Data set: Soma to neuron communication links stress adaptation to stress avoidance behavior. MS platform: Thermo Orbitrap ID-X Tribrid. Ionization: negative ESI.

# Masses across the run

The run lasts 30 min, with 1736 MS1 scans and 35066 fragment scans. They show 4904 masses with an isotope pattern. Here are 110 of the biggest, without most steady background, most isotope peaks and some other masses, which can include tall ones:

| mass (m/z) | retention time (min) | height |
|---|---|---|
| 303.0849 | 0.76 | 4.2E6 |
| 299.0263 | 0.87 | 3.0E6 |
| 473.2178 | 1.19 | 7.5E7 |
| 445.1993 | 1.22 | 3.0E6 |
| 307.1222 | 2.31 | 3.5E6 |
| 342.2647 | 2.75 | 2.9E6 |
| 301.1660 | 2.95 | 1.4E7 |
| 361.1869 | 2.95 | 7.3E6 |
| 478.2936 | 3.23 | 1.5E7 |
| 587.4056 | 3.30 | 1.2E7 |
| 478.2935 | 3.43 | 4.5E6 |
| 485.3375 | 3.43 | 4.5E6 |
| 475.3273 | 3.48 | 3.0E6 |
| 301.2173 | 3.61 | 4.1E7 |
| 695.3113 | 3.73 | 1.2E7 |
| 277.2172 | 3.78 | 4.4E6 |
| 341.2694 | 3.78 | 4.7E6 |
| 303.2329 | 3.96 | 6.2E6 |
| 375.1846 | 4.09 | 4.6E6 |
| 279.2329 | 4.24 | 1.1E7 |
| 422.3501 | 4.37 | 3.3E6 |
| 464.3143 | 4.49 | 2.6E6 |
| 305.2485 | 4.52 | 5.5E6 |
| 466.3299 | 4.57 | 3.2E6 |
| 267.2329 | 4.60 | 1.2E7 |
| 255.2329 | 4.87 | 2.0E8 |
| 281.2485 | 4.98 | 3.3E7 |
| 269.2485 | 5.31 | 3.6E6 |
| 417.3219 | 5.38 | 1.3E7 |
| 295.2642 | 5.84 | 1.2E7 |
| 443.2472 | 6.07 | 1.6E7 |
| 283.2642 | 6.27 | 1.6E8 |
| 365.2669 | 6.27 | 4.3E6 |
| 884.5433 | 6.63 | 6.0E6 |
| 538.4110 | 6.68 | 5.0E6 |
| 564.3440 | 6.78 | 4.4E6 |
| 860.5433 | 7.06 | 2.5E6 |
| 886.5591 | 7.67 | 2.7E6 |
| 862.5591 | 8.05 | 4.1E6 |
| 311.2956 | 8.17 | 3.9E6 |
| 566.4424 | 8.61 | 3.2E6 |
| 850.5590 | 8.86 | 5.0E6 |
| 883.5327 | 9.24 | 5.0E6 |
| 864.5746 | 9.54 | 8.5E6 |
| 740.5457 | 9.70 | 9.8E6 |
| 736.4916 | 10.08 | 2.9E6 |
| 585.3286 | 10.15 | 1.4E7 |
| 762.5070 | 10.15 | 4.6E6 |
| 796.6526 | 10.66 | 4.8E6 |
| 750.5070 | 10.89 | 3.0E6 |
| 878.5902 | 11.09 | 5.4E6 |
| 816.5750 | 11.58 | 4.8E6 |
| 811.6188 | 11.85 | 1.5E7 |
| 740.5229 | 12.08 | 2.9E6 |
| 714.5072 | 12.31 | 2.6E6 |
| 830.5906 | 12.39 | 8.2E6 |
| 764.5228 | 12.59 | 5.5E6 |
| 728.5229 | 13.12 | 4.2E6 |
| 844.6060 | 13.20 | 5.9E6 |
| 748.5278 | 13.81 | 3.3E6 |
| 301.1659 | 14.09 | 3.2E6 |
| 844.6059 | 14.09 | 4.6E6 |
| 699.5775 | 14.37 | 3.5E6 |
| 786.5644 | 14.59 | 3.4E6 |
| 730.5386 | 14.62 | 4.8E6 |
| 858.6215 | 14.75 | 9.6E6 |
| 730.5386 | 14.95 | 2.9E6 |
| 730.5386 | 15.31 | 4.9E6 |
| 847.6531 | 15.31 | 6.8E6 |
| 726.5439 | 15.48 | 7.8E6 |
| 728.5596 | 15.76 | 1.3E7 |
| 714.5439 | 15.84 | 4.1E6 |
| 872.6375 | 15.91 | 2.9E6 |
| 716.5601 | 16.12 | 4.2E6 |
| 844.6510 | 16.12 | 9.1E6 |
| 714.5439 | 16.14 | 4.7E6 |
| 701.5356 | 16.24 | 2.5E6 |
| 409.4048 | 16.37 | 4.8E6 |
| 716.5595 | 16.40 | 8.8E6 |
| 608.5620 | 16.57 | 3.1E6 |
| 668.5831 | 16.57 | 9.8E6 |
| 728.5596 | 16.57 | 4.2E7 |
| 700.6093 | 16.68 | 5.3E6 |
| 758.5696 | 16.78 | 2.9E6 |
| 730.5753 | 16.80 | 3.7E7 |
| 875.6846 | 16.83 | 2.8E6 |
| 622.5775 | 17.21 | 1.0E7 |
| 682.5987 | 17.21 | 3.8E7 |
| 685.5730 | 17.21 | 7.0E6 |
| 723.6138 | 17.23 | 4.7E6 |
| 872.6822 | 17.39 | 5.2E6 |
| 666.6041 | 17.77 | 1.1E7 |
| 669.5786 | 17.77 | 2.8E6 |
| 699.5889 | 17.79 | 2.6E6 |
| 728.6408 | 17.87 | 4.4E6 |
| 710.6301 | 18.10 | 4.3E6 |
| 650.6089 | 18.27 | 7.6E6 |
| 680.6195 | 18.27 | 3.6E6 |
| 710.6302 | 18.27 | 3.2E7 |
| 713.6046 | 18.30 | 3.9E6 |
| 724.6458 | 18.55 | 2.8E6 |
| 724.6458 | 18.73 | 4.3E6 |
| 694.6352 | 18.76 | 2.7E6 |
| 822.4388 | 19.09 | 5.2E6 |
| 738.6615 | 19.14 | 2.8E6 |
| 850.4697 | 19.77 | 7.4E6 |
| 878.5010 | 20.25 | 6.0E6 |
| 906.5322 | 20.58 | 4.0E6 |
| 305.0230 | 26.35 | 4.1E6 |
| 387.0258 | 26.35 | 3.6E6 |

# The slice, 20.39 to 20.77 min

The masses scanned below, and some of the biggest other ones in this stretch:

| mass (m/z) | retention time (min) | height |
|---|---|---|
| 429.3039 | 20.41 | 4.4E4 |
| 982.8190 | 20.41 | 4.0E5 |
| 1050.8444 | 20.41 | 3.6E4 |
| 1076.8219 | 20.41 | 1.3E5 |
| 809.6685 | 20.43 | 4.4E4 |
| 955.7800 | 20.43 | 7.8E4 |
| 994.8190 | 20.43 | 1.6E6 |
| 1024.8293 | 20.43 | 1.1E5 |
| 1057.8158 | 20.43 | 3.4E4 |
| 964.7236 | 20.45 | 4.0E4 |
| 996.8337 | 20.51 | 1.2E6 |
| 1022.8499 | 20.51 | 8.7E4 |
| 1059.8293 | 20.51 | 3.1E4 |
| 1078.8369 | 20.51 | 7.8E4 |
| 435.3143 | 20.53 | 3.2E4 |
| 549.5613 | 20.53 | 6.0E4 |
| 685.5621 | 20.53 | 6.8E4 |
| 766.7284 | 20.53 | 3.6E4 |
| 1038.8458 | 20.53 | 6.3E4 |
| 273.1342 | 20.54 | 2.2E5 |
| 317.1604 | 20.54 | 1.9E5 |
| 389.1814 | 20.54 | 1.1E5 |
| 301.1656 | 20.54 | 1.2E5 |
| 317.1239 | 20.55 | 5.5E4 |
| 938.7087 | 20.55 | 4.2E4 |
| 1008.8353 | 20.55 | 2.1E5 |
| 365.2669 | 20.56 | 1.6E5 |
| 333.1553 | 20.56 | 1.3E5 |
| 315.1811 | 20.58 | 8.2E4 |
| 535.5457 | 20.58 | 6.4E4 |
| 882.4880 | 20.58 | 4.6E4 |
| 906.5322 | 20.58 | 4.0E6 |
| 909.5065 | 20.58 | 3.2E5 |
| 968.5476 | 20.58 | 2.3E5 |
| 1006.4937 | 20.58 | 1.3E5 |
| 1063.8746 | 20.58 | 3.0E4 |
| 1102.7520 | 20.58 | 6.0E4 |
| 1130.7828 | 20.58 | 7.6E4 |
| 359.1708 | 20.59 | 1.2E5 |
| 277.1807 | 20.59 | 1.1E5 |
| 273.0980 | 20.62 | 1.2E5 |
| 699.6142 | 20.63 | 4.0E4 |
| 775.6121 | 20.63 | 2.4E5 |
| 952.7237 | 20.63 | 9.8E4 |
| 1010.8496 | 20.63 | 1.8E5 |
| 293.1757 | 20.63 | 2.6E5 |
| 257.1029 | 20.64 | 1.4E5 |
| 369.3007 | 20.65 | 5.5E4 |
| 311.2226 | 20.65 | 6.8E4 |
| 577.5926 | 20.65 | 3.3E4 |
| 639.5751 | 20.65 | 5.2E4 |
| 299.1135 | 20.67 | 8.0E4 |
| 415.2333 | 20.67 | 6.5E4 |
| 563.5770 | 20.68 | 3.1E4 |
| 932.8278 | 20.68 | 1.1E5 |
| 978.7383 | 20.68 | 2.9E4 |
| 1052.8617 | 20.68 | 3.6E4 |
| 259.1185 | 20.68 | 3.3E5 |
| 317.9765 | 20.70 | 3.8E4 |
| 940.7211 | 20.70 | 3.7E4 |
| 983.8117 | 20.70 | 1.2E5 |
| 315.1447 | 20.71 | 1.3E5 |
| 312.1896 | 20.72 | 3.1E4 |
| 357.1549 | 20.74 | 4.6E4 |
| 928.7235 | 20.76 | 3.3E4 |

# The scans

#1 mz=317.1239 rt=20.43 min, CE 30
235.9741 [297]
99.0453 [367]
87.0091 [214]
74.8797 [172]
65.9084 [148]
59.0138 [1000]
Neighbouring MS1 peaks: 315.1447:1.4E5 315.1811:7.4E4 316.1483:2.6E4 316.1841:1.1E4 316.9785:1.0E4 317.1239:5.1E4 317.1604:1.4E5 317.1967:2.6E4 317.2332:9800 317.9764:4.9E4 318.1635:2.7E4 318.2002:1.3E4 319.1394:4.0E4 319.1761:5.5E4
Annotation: Ion formula C14H21O8-; adduct and structure open. This scan alone may not settle the call. The spectrum may be mixed.
Fragment ions:
  59.0138 C2H3O2-
  87.0091 C3H3O3-
  99.0453 C5H7O2-

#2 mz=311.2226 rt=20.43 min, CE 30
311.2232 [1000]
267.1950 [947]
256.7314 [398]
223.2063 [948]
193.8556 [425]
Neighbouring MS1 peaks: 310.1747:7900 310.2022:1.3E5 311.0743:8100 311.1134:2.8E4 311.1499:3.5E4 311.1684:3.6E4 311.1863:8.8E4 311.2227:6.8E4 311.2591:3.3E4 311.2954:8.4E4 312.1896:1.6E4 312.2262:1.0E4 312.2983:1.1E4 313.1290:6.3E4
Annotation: Ion formula C18H31O4-; adduct and structure open. The spectrum may be mixed.

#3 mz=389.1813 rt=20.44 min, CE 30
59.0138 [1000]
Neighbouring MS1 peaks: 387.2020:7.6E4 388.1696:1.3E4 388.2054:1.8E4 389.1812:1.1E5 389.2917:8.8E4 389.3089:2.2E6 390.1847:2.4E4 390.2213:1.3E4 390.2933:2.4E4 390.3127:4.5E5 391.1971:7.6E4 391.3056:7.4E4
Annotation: Best ion formula, uncertain: C18H29O9-. The spectrum may be mixed.
Fragment ions:
  59.0138 C2H3O2-

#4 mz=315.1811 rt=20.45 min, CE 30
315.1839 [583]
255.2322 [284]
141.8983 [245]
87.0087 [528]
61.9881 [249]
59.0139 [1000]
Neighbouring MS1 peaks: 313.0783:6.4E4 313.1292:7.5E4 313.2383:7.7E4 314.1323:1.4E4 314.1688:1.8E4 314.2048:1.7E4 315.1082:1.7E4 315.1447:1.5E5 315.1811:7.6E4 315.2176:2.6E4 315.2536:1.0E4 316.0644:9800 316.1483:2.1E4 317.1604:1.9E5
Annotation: Ranked ion formulas (unconfirmed): C16H27O6- 0.52. Under C16H27O6-: assigned product ions: 87.0087 C3H3O3-, 59.0139 C2H3O2-. The spectrum may be mixed.

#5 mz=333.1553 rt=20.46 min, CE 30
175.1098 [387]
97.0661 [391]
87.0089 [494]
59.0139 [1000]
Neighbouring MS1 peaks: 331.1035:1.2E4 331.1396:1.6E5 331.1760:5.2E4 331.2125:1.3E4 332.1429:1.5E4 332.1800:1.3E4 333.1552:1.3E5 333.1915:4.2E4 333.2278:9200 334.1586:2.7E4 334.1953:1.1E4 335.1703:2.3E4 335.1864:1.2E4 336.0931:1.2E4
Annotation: Best ion formula, uncertain: C15H25O8-.
Fragment ions:
  59.0139 C2H3O2-
  87.0089 C3H3O3-
  97.0661 C6H9O-

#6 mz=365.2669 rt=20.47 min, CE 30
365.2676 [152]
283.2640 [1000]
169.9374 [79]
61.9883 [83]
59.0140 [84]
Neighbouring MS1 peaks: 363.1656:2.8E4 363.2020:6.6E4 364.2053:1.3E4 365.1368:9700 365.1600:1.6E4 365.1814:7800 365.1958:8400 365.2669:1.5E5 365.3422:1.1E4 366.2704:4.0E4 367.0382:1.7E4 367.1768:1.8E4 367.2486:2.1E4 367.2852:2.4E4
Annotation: Best ion formula, uncertain: C20H38NaO4-. Another ion of the same compound would help confirm this.
Fragment ions:
  59.0140 C2H3O2-
  283.2640 C18H35O2- (C2H3NaO2 lost)
  365.2676 C20H38NaO4- precursor

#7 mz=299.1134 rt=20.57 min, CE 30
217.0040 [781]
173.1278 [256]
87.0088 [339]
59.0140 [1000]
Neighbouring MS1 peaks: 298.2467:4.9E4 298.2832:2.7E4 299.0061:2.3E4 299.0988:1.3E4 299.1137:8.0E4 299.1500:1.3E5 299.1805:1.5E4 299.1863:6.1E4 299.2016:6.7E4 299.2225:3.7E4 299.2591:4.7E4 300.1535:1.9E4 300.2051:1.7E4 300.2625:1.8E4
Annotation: Ion formula C14H19O7-; adduct and structure open.
Fragment ions:
  59.0140 C2H3O2-
  87.0088 C3H3O3-

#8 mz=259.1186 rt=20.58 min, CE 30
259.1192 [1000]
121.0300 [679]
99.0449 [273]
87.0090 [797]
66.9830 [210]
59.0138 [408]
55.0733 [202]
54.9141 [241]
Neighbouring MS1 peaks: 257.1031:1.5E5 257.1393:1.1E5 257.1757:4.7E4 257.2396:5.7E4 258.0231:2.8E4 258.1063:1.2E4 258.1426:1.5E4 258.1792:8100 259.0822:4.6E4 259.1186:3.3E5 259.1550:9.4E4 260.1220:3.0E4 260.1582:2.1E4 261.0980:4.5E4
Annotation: Ion formula C12H19O6-; adduct and structure open.
Fragment ions:
  59.0138 C2H3O2-
  87.0090 C3H3O3-
  99.0449 C5H7O2-
  121.0300 C7H5O2-
  259.1192 C12H19O6- precursor

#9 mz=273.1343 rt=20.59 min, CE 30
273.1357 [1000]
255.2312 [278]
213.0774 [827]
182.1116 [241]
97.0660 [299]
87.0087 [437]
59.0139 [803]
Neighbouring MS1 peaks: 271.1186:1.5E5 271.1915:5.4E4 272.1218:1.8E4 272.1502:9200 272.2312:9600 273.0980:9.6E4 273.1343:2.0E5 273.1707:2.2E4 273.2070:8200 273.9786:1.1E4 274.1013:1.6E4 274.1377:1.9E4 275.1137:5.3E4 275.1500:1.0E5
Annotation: Ion formula C13H21O6-; adduct and structure open.
Fragment ions:
  59.0139 C2H3O2-
  87.0087 C3H3O3-
  97.0660 C6H9O-
  213.0774 C10H13O5- (C3H8O lost)
  273.1357 C13H21O6- precursor

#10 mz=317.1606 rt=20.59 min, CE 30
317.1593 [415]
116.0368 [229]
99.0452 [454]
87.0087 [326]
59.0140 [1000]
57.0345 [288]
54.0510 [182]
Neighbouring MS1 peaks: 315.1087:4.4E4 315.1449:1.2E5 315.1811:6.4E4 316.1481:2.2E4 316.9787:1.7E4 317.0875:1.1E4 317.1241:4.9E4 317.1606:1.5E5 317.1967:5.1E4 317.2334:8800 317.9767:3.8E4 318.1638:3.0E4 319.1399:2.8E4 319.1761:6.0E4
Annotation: Ion formula C15H25O7-; adduct and structure open.
Fragment ions:
  57.0345 C3H5O-
  59.0140 C2H3O2-
  87.0087 C3H3O3-
  99.0452 C5H7O2-
  317.1593 C15H25O7- precursor

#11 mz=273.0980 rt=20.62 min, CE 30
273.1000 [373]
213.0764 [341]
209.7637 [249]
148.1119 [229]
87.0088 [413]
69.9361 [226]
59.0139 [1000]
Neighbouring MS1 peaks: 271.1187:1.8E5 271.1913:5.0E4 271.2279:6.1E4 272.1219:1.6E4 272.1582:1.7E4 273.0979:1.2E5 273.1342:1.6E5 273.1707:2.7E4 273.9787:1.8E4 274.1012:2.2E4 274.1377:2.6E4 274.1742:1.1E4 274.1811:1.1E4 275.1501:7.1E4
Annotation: Ion formula C12H17O7-; adduct and structure open.
Fragment ions:
  59.0139 C2H3O2-
  87.0088 C3H3O3-
  213.0764 C10H13O5- (C2H4O2 lost)
  273.1000 C12H17O7- precursor

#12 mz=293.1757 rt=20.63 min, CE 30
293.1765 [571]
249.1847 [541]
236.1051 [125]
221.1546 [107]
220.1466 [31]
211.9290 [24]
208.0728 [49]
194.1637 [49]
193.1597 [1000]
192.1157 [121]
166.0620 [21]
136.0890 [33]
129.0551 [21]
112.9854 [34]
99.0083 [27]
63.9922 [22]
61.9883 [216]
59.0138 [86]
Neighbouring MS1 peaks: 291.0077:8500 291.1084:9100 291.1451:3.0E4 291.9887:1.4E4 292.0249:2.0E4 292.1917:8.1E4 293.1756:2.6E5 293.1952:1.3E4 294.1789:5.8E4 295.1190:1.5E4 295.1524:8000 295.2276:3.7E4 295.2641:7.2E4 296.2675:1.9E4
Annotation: Ion formula C17H25O4-; adduct and structure open.
Fragment ions:
  59.0138 C2H3O2-
  192.1157 C12H16O2-•
  193.1597 C13H21O-
  221.1546 C14H21O2- (C3H4O2 lost)
  236.1051 C13H16O4-•
  293.1765 C17H25O4- precursor

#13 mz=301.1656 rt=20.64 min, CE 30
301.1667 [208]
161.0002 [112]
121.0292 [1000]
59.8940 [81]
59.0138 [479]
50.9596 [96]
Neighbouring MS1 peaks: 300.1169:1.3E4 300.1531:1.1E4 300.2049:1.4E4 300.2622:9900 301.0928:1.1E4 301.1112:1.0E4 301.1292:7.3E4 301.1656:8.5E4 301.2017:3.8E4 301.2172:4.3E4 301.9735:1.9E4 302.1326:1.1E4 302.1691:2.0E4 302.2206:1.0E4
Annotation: Ion formula C15H25O6-; adduct and structure open.
Fragment ions:
  59.0138 C2H3O2-
  121.0292 C7H5O2-
  301.1667 C15H25O6- precursor

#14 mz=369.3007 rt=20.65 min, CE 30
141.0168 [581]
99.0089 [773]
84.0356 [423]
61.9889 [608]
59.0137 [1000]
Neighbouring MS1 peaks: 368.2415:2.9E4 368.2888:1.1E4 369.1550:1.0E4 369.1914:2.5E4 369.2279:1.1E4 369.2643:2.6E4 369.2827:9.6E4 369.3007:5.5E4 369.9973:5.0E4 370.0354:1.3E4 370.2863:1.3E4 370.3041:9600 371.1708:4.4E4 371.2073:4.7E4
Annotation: Ion formula C22H41O4-; adduct and structure open.
Fragment ions:
  59.0137 C2H3O2-
  99.0089 C4H3O3-

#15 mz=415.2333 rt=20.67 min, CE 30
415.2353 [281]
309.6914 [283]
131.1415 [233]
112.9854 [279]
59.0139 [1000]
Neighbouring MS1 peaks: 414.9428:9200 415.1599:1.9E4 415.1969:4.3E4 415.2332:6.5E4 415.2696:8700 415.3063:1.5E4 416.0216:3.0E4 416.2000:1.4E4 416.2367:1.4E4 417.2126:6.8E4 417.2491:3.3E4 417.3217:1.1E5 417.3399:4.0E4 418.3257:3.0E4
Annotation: Ion formula C21H35O8-; adduct and structure open.
Fragment ions:
  59.0139 C2H3O2-
  415.2353 C21H35O8- precursor

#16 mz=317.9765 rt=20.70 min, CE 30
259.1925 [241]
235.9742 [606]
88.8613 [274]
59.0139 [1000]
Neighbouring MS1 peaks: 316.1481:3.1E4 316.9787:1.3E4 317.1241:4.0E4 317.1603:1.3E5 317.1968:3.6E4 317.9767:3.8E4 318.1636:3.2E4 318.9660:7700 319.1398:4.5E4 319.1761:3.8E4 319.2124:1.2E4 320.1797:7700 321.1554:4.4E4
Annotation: Likely salt cluster ion: C6H11NO8PNaK-. This scan alone may not settle the call. The spectrum may be mixed.

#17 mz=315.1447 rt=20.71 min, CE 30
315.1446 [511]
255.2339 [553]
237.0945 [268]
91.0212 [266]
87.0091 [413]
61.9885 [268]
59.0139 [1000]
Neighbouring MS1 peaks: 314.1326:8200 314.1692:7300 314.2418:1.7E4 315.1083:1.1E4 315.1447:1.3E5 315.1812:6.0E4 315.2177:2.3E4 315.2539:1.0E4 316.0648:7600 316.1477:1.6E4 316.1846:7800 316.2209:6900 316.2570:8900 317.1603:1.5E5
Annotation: Ion formula C15H23O7-; adduct and structure open. This scan alone may not settle the call.
Fragment ions:
  59.0139 C2H3O2-
  87.0091 C3H3O3-
  315.1446 C15H23O7- precursor

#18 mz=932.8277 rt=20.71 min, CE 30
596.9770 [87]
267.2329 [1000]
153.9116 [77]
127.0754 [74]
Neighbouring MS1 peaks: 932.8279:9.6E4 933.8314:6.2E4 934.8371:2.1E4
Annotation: Ion formula C58H110NO7-; adduct and structure open.
Fragment ions:
  267.2329 C17H31O2-

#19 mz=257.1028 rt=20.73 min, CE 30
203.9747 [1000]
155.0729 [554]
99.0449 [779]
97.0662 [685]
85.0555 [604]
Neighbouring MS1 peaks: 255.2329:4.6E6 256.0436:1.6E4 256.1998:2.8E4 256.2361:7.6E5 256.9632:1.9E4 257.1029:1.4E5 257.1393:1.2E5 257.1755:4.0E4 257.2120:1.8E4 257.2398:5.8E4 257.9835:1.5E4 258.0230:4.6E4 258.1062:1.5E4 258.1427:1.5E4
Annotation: Best ion formula, uncertain: C12H17O6-. The spectrum may be mixed.

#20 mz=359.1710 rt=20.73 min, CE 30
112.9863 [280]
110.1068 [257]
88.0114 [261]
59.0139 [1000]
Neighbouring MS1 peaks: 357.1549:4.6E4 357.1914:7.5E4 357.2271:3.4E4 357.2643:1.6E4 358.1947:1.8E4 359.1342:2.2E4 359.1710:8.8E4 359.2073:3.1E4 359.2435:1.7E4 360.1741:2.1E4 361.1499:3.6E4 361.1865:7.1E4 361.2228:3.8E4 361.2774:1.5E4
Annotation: Best ion formula, uncertain: C17H27O8-.
Fragment ions:
  59.0139 C2H3O2-

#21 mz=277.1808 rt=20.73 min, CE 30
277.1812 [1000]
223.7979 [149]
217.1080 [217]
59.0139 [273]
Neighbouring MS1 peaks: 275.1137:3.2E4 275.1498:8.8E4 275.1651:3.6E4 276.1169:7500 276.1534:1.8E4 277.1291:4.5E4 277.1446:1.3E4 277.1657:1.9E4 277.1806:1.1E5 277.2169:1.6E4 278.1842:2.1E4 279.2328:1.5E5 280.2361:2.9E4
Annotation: Ion formula C17H25O3-; adduct and structure open.

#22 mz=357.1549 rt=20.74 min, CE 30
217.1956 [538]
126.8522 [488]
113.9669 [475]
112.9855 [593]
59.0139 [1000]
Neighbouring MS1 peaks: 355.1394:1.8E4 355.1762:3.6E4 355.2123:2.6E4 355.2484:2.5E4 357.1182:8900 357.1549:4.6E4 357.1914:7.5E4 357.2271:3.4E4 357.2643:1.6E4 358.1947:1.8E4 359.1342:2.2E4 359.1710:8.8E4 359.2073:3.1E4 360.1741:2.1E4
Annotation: Best ion formula, uncertain: C17H25O8-. Some main peaks are unassigned, so the spectrum may be mixed. The spectrum may be mixed.

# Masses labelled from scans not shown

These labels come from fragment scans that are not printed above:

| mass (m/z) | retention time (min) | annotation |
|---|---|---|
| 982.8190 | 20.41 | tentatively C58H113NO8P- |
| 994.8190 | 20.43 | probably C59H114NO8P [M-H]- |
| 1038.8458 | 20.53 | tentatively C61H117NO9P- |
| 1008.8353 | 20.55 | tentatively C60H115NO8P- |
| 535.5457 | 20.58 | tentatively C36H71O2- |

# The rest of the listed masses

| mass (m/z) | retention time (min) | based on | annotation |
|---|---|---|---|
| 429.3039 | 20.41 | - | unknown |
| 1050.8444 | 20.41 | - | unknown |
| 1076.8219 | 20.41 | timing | probably [M-H+CH3COONa]- of the molecule that gives 994.8190 (C59H114NO8P) |
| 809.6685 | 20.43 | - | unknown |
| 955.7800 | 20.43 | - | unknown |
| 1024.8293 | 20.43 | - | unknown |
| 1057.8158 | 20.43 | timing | probably [M+NO3]- of the molecule that gives 994.8190 (C59H114NO8P) |
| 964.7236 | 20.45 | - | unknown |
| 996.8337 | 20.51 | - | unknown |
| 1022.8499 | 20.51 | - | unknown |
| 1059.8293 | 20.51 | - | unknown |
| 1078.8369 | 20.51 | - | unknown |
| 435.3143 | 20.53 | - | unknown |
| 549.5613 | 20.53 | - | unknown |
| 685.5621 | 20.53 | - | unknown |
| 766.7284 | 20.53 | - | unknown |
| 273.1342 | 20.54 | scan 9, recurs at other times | C13H21O6- (perhaps background, or a peak's tail) |
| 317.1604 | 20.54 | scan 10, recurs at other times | C15H25O7- (perhaps background, or a peak's tail) |
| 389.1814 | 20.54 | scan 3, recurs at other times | tentatively C18H29O9- (the spectrum may be mixed) (perhaps background, or a peak's tail) |
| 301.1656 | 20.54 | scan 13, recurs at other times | C15H25O6- (perhaps background, or a peak's tail) |
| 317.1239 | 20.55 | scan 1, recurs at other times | probably C14H21O8- (the spectrum may be mixed) (perhaps background, or a peak's tail) |
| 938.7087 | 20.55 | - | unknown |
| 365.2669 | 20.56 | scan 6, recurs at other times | tentatively C20H38NaO4- (perhaps background, or a peak's tail) |
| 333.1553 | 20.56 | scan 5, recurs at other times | tentatively C15H25O8- (perhaps background, or a peak's tail) |
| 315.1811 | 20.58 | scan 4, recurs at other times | unknown (perhaps background, or a peak's tail) |
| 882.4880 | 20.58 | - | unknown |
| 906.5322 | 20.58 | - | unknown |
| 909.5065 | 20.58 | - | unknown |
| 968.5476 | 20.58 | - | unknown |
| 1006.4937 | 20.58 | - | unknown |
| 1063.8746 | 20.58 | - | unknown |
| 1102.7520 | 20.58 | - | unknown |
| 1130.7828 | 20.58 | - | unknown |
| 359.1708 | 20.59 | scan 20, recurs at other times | tentatively C17H27O8- (perhaps background, or a peak's tail) |
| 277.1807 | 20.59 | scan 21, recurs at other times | probably C17H25O3- (perhaps background, or a peak's tail) |
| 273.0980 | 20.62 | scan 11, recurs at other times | C12H17O7- (perhaps background, or a peak's tail) |
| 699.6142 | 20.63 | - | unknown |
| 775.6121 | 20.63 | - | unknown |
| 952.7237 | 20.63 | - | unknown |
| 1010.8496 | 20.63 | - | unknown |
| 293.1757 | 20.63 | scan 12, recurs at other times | C17H25O4- (perhaps background, or a peak's tail) |
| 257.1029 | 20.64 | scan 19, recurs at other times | tentatively C12H17O6- (the spectrum may be mixed) (perhaps background, or a peak's tail) |
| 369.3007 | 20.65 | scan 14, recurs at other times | C22H41O4- (perhaps background, or a peak's tail) |
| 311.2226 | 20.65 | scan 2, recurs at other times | probably C18H31O4- (the spectrum may be mixed) (perhaps background, or a peak's tail) |
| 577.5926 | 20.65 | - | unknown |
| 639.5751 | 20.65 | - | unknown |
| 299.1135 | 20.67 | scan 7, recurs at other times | C14H19O7- (perhaps background, or a peak's tail) |
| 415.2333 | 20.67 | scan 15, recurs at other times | C21H35O8- (perhaps background, or a peak's tail) |
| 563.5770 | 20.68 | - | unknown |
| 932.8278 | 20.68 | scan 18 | C58H110NO7- |
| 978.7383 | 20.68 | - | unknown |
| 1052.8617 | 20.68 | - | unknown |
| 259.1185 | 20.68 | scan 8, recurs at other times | C12H19O6- (perhaps background, or a peak's tail) |
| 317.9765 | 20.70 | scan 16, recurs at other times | probably a salt cluster ion (perhaps background, or a peak's tail) |
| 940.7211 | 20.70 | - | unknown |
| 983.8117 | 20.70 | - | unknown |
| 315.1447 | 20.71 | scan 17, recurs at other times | probably C15H23O7- (perhaps background, or a peak's tail) |
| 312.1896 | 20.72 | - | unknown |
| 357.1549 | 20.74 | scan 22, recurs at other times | tentatively C17H25O8- (the spectrum may be mixed) (perhaps background, or a peak's tail) |
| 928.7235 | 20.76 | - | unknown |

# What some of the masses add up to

- At 20.43 min, 3 masses probably come from one molecule, C59H114NO8P: 994.8190 [M-H]-, 1057.8158 [M+NO3]- and 1076.8219 [M-H+CH3COONa]-.